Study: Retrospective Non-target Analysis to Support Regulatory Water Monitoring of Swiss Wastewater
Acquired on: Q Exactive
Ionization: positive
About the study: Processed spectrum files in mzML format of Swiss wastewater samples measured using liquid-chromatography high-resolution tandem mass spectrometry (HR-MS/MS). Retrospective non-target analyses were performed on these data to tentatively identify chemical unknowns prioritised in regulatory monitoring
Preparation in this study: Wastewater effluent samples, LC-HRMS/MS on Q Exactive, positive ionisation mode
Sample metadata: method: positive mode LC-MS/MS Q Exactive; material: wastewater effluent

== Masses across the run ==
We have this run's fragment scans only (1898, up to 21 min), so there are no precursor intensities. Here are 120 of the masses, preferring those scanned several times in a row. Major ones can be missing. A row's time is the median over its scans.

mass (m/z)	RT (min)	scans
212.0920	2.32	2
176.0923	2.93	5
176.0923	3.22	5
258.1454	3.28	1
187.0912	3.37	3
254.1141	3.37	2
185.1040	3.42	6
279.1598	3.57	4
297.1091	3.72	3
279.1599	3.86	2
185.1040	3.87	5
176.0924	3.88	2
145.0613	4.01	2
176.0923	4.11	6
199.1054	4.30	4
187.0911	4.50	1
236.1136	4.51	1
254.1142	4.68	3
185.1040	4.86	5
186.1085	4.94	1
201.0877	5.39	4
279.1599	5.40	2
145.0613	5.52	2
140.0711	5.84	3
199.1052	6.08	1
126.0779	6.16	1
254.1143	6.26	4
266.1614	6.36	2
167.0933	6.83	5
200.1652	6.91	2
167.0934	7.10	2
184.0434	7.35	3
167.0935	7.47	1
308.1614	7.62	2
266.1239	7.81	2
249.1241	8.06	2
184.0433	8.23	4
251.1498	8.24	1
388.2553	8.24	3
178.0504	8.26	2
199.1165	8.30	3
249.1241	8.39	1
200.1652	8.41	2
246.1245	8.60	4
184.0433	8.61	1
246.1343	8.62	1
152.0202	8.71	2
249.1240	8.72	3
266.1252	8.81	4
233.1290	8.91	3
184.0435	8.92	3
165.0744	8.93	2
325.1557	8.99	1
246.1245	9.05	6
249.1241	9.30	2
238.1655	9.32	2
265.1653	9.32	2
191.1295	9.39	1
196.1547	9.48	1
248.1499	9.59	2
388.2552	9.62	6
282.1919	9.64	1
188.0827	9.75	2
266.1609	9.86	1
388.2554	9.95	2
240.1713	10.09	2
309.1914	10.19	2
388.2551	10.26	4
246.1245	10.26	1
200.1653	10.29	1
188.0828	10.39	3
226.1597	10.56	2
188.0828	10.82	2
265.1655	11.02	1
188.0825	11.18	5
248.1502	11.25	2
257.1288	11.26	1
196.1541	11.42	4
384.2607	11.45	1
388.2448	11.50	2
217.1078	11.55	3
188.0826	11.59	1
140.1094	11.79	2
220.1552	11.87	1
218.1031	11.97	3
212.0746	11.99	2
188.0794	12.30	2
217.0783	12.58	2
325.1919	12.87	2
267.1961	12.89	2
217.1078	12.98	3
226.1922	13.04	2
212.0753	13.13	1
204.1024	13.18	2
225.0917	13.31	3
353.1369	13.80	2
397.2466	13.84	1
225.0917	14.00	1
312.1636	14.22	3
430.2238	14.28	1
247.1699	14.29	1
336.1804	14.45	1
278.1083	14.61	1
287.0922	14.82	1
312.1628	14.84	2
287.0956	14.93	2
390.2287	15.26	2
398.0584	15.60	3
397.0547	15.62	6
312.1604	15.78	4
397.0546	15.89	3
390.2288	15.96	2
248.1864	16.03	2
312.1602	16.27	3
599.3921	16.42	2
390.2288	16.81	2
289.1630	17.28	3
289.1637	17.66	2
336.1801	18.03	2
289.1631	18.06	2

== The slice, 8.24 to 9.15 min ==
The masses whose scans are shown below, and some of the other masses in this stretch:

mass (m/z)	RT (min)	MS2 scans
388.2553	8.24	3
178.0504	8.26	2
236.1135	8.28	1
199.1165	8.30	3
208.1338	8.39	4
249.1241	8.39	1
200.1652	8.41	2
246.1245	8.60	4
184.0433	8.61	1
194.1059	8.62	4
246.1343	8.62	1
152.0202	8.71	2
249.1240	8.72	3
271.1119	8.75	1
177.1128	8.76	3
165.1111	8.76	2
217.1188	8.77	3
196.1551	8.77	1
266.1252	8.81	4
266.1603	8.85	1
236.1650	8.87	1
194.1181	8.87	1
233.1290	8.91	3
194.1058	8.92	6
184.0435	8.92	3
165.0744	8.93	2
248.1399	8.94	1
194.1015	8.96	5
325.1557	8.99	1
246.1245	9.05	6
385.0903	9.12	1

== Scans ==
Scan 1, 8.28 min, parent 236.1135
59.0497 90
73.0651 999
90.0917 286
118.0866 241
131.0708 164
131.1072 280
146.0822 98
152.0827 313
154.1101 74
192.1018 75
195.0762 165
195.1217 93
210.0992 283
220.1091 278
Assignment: Tentative composition C9H18NO6+.
Peak assignments: 59.0497: C3H7O+; 73.0651: C4H9O+; 90.0917: C4H12NO+; 118.0866: C5H12NO2+; 131.0708: C6H11O3+; 131.1072: C7H15O2+; 146.0822: C6H12NO3+ (loss of C3H6O3)

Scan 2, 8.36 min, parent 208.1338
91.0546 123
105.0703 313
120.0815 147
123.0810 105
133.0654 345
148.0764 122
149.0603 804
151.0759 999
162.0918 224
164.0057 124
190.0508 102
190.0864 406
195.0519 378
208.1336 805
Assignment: Ion formula C12H18NO2+; adduct and structure open.
Peak assignments: 91.0546: C7H7+; 105.0703: C8H9+; 120.0815: C8H10N+ (loss of C4H8O2); 123.0810: C8H11O+ (loss of C4H7NO); 133.0654: C9H9O+ (loss of C3H9NO); 148.0764: C9H10NO+ (loss of C3H8O); 149.0603: C9H9O2+ (loss of C3H9N); 151.0759: C9H11O2+ (loss of C3H7N); 162.0918: C10H12NO+ (loss of C2H6O); 208.1336: C12H18NO2+ precursor

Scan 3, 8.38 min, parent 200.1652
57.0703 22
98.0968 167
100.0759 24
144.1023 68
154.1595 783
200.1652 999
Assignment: Likely formula C11H21NO2 ([M+H]+, ion C11H22NO2+).
Peak assignments: 98.0968: C6H12N+; 144.1023: C7H14NO2+ (loss of C4H8); 154.1595: C10H20N+ (loss of CH2O2); 200.1652: C11H22NO2+ precursor

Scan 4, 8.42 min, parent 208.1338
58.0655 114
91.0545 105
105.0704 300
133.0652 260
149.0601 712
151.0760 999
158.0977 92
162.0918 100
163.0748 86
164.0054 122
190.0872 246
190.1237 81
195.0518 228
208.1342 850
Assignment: Ion formula C12H18NO2+; adduct and structure open.
Peak assignments: 58.0655: C3H8N+; 91.0545: C7H7+; 105.0704: C8H9+; 133.0652: C9H9O+ (loss of C3H9NO); 149.0601: C9H9O2+ (loss of C3H9N); 151.0760: C9H11O2+ (loss of C3H7N); 158.0977: C11H12N+; 162.0918: C10H12NO+ (loss of C2H6O); 190.1237: C12H16NO+ (loss of H2O); 208.1342: C12H18NO2+ precursor

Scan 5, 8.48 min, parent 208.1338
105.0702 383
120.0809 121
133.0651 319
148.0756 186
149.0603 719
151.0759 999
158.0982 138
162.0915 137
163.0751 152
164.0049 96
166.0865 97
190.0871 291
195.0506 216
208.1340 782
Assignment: Ion formula C12H18NO2+; adduct and structure open.
Peak assignments: 105.0702: C8H9+; 120.0809: C8H10N+ (loss of C4H8O2); 133.0651: C9H9O+ (loss of C3H9NO); 148.0756: C9H10NO+ (loss of C3H8O); 149.0603: C9H9O2+ (loss of C3H9N); 151.0759: C9H11O2+ (loss of C3H7N); 162.0915: C10H12NO+ (loss of C2H6O); 163.0751: C10H11O2+ (loss of C2H7N); 166.0865: C9H12NO2+ (loss of C3H6); 208.1340: C12H18NO2+ precursor

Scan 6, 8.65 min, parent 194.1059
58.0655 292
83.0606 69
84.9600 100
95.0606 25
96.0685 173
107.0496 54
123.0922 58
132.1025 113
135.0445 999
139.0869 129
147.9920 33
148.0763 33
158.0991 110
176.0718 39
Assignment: Low-mass fragments fit 139.0869 C7H11N2O+, 123.0922 C7H11N2+, 83.0606 C4H7N2+, 58.0655 C3H8N+. Formula: undetermined. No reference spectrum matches.

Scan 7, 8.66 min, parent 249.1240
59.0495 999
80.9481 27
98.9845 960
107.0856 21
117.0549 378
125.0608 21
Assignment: Low-mass fragments fit 117.0549 C5H9O3+, 59.0495 C3H7O+. Formula: undetermined. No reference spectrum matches.

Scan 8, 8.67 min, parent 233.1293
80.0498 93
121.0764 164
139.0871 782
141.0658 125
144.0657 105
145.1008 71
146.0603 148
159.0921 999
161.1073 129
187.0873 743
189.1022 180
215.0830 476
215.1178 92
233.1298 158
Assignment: Tentative composition C13H17N2O2+.
Peak assignments: 80.0498: C5H6N+; 121.0764: C7H9N2+; 139.0871: C7H11N2O+ (loss of C6H6O); 141.0658: C6H9N2O2+ (loss of C7H8); 145.1008: C11H13+ (loss of C2H4N2O2); 146.0603: C9H8NO+ (loss of C4H9NO); 159.0921: C10H11N2+ (loss of C3H6O2); 161.1073: C10H13N2+ (loss of C3H4O2); 187.0873: C11H11N2O+ (loss of C2H6O); 189.1022: C11H13N2O+ (loss of C2H4O); 215.1178: C13H15N2O+ (loss of H2O); 233.1298: C13H17N2O2+ precursor

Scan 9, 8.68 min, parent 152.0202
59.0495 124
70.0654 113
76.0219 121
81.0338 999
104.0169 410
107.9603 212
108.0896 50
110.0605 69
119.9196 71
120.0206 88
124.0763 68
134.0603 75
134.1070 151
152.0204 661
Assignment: Mass differences fit CH4S to 104.0169. Formula: undetermined. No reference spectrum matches.

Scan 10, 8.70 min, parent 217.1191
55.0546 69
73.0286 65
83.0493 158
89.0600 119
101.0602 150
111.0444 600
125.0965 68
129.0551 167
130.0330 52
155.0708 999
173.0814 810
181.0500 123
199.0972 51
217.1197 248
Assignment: Low-mass fragments fit 173.0814 C8H13O4+, 155.0708 C8H11O3+, 129.0551 C6H9O3+, 125.0965 C8H13O+, 111.0444 C6H7O2+, 101.0602 C5H9O2+, 89.0600 C4H9O2+, 83.0493 C5H7O+, 73.0286 C3H5O2+, 55.0546 C4H7+. Formula: undetermined. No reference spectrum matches.

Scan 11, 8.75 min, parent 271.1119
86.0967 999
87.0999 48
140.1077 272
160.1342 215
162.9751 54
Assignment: Tentative composition C12H19N2O3S+.
Peak assignments: 86.0967: C5H12N+; 140.1077: C8H14NO+

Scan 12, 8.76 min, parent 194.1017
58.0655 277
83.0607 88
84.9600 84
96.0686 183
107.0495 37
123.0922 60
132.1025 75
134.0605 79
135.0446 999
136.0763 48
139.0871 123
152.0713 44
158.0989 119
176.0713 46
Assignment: Low-mass fragments fit 132.1025 C6H14NO2+, 83.0607 C4H7N2+, 58.0655 C3H8N+. Formula: undetermined. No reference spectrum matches.

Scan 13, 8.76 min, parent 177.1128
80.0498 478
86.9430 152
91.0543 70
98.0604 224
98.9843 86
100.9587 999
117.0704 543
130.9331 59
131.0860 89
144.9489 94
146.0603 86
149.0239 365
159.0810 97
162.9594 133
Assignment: Low-mass fragments fit 98.0604 C5H8NO+, 80.0498 C5H6N+. Formula: undetermined. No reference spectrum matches.

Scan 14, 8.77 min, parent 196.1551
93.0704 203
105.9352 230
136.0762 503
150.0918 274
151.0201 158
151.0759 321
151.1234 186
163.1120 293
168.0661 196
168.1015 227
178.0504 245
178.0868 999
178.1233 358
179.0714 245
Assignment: Low-mass fragments fit 151.1234 C9H15N2+. Formula: undetermined. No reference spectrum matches.

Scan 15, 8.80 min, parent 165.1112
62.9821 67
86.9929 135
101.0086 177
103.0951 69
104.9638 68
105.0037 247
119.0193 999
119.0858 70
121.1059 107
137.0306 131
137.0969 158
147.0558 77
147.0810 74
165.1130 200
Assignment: Formula: undetermined. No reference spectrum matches.

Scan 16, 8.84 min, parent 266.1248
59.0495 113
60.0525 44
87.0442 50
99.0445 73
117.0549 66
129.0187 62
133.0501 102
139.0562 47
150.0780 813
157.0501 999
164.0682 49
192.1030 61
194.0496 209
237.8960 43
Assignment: Tentative composition C11H16N5O3+.

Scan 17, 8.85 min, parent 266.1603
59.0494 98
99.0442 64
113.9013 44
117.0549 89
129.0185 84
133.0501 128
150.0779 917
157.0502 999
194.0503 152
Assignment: Tentative composition C11H24NO6+. This spectrum alone may not be enough to confirm it. Much of the strong signal is not assigned to this ion.

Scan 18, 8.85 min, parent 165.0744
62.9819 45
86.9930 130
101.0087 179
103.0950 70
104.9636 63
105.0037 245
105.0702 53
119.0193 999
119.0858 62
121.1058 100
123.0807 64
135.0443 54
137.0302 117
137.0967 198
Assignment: Low-mass fragments fit 119.0858 C9H11+, 105.0702 C8H9+. Formula: undetermined. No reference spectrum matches.

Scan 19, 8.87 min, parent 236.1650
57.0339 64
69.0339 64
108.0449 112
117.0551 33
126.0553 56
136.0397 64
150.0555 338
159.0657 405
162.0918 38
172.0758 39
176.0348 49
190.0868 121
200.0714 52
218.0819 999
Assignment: Low-mass fragments fit 126.0553 C6H8NO2+, 108.0449 C6H6NO+, 69.0339 C4H5O+, 57.0339 C3H5O+. Formula: undetermined. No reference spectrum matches.

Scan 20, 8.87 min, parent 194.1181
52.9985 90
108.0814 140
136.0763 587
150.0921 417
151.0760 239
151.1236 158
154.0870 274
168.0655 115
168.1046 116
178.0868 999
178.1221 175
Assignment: Likely formula C11H15NO2 ([M+H]+, ion C11H16NO2+).
Peak assignments: 108.0814: C7H10N+ (loss of C4H6O2); 136.0763: C8H10NO+ (loss of C3H6O); 150.0921: C9H12NO+ (loss of C2H4O); 151.0760: C9H11O2+ (loss of C2H5N); 154.0870: C8H12NO2+ (loss of C3H4); 178.0868: C10H12NO2+ (loss of CH4)

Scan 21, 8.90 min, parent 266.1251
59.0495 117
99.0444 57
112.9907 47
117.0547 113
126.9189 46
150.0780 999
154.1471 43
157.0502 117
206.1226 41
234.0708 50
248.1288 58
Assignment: Likely formula C11H15N5O3 ([M+H]+, ion C11H16N5O3+). Class: Purine nucleosides.
Peak assignments: 59.0495: C3H7O+; 99.0444: C5H7O2+; 117.0547: C5H9O3+; 150.0780: C6H8N5+
Chance of each structure for C11H15N5O3 [M+H]+: N6-Methyl-deoxyadenosine, CNc1ncnc2c1ncn2C1CC(O)C(CO)O1: 0.25; C=C1NC(N)=Nc2c1ncn2C1CC(O)C(CO)O1: 0.03; other: 0.72

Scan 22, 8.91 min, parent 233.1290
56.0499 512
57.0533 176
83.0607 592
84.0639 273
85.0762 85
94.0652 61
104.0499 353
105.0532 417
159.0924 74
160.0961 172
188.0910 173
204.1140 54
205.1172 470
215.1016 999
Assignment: Low-mass fragments fit 159.0924 C10H11N2+, 104.0499 C7H6N+, 94.0652 C6H8N+, 85.0762 C4H9N2+, 83.0607 C4H7N2+, 56.0499 C3H6N+. Formula: undetermined. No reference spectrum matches.

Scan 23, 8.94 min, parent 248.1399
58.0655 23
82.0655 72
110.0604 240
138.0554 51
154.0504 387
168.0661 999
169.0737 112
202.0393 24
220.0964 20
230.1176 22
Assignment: Low-mass fragments fit 138.0554 C7H8NO2+, 110.0604 C6H8NO+, 82.0655 C5H8N+. Formula: undetermined. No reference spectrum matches.

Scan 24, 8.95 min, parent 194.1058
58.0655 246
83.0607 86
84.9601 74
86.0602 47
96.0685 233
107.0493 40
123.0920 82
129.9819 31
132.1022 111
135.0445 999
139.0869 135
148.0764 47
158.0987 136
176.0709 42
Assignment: Low-mass fragments fit 139.0869 C7H11N2O+, 123.0920 C7H11N2+, 83.0607 C4H7N2+, 58.0655 C3H8N+. Formula: undetermined. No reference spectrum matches.

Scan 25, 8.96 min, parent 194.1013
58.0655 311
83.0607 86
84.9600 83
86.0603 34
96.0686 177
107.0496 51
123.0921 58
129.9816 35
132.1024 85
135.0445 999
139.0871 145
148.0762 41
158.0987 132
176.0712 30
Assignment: Low-mass fragments fit 132.1024 C6H14NO2+, 83.0607 C4H7N2+, 58.0655 C3H8N+. Formula: undetermined. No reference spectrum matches.

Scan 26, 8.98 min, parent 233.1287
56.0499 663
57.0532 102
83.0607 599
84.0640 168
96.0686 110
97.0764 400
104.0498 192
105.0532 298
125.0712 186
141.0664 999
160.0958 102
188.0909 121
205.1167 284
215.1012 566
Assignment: Low-mass fragments fit 141.0664 C6H9N2O2+, 125.0712 C6H9N2O+, 104.0498 C7H6N+, 97.0764 C5H9N2+, 83.0607 C4H7N2+, 56.0499 C3H6N+. Candidate ion formulas, none certain: C13H17N2O2+, score 0.15. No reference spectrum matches.

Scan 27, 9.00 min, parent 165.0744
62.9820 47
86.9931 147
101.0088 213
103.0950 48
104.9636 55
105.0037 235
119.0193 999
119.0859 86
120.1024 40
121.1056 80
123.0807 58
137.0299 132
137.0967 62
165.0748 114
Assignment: Low-mass fragments fit 119.0859 C9H11+. Formula: undetermined. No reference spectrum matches.

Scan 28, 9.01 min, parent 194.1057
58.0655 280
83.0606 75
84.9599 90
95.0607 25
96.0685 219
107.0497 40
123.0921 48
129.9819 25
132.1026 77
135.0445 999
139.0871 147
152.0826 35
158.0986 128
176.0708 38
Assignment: Low-mass fragments fit 139.0871 C7H11N2O+, 83.0606 C4H7N2+, 58.0655 C3H8N+. Formula: undetermined. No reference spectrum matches.

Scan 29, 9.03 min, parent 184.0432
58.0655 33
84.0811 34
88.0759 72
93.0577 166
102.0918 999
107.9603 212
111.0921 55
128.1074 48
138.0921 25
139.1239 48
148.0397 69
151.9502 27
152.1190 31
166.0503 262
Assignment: Formula: undetermined. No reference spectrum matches.

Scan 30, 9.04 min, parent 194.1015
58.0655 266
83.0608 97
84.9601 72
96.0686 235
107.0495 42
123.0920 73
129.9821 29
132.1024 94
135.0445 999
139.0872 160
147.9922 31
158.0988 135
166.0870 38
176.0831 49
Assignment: Low-mass fragments fit 132.1024 C6H14NO2+, 83.0608 C4H7N2+, 58.0655 C3H8N+. Formula: undetermined. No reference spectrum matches.

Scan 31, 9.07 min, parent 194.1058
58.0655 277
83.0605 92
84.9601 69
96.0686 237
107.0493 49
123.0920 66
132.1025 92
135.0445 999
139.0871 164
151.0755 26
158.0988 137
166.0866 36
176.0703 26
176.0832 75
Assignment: Low-mass fragments fit 139.0871 C7H11N2O+, 123.0920 C7H11N2+, 58.0655 C3H8N+. Formula: undetermined. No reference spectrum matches.

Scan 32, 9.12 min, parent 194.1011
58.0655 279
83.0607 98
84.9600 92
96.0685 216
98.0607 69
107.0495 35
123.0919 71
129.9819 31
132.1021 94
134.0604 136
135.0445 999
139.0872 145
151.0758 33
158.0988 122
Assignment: Low-mass fragments fit 132.1021 C6H14NO2+, 83.0607 C4H7N2+, 58.0655 C3H8N+. Formula: undetermined. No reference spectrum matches.

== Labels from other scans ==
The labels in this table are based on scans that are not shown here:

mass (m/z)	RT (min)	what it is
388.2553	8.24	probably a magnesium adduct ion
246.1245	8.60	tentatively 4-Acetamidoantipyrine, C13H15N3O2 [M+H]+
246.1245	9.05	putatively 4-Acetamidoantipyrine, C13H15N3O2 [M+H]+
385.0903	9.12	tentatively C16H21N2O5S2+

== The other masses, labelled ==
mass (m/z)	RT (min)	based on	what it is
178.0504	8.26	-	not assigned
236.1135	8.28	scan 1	tentatively C9H18NO6+
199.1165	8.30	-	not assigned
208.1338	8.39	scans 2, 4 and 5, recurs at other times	C12H18NO2+ (perhaps background, or a peak's tail)
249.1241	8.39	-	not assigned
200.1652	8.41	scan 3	probably C11H21NO2 [M+H]+
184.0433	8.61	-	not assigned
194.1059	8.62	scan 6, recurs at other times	not assigned (perhaps background, or a peak's tail)
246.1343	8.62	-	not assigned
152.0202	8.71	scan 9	not assigned
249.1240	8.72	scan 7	not assigned
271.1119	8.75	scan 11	tentatively C12H19N2O3S+
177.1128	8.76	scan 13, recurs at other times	not assigned (perhaps background, or a peak's tail)
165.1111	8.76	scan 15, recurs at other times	not assigned (perhaps background, or a peak's tail)
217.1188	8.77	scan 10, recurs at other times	not assigned (perhaps background, or a peak's tail)
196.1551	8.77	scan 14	not assigned
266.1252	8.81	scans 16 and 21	probably C11H15N5O3 [M+H]+
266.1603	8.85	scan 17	tentatively C11H24NO6+ (the spectrum may be mixed)
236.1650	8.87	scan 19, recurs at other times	not assigned (perhaps background, or a peak's tail)
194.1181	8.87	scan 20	probably C11H15NO2 [M+H]+
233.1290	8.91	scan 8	tentatively C13H17N2O2+
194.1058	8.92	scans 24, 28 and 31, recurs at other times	not assigned (perhaps background, or a peak's tail)
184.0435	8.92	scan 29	not assigned
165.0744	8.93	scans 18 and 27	not assigned
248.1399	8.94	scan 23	not assigned
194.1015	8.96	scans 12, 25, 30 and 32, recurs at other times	not assigned (perhaps background, or a peak's tail)
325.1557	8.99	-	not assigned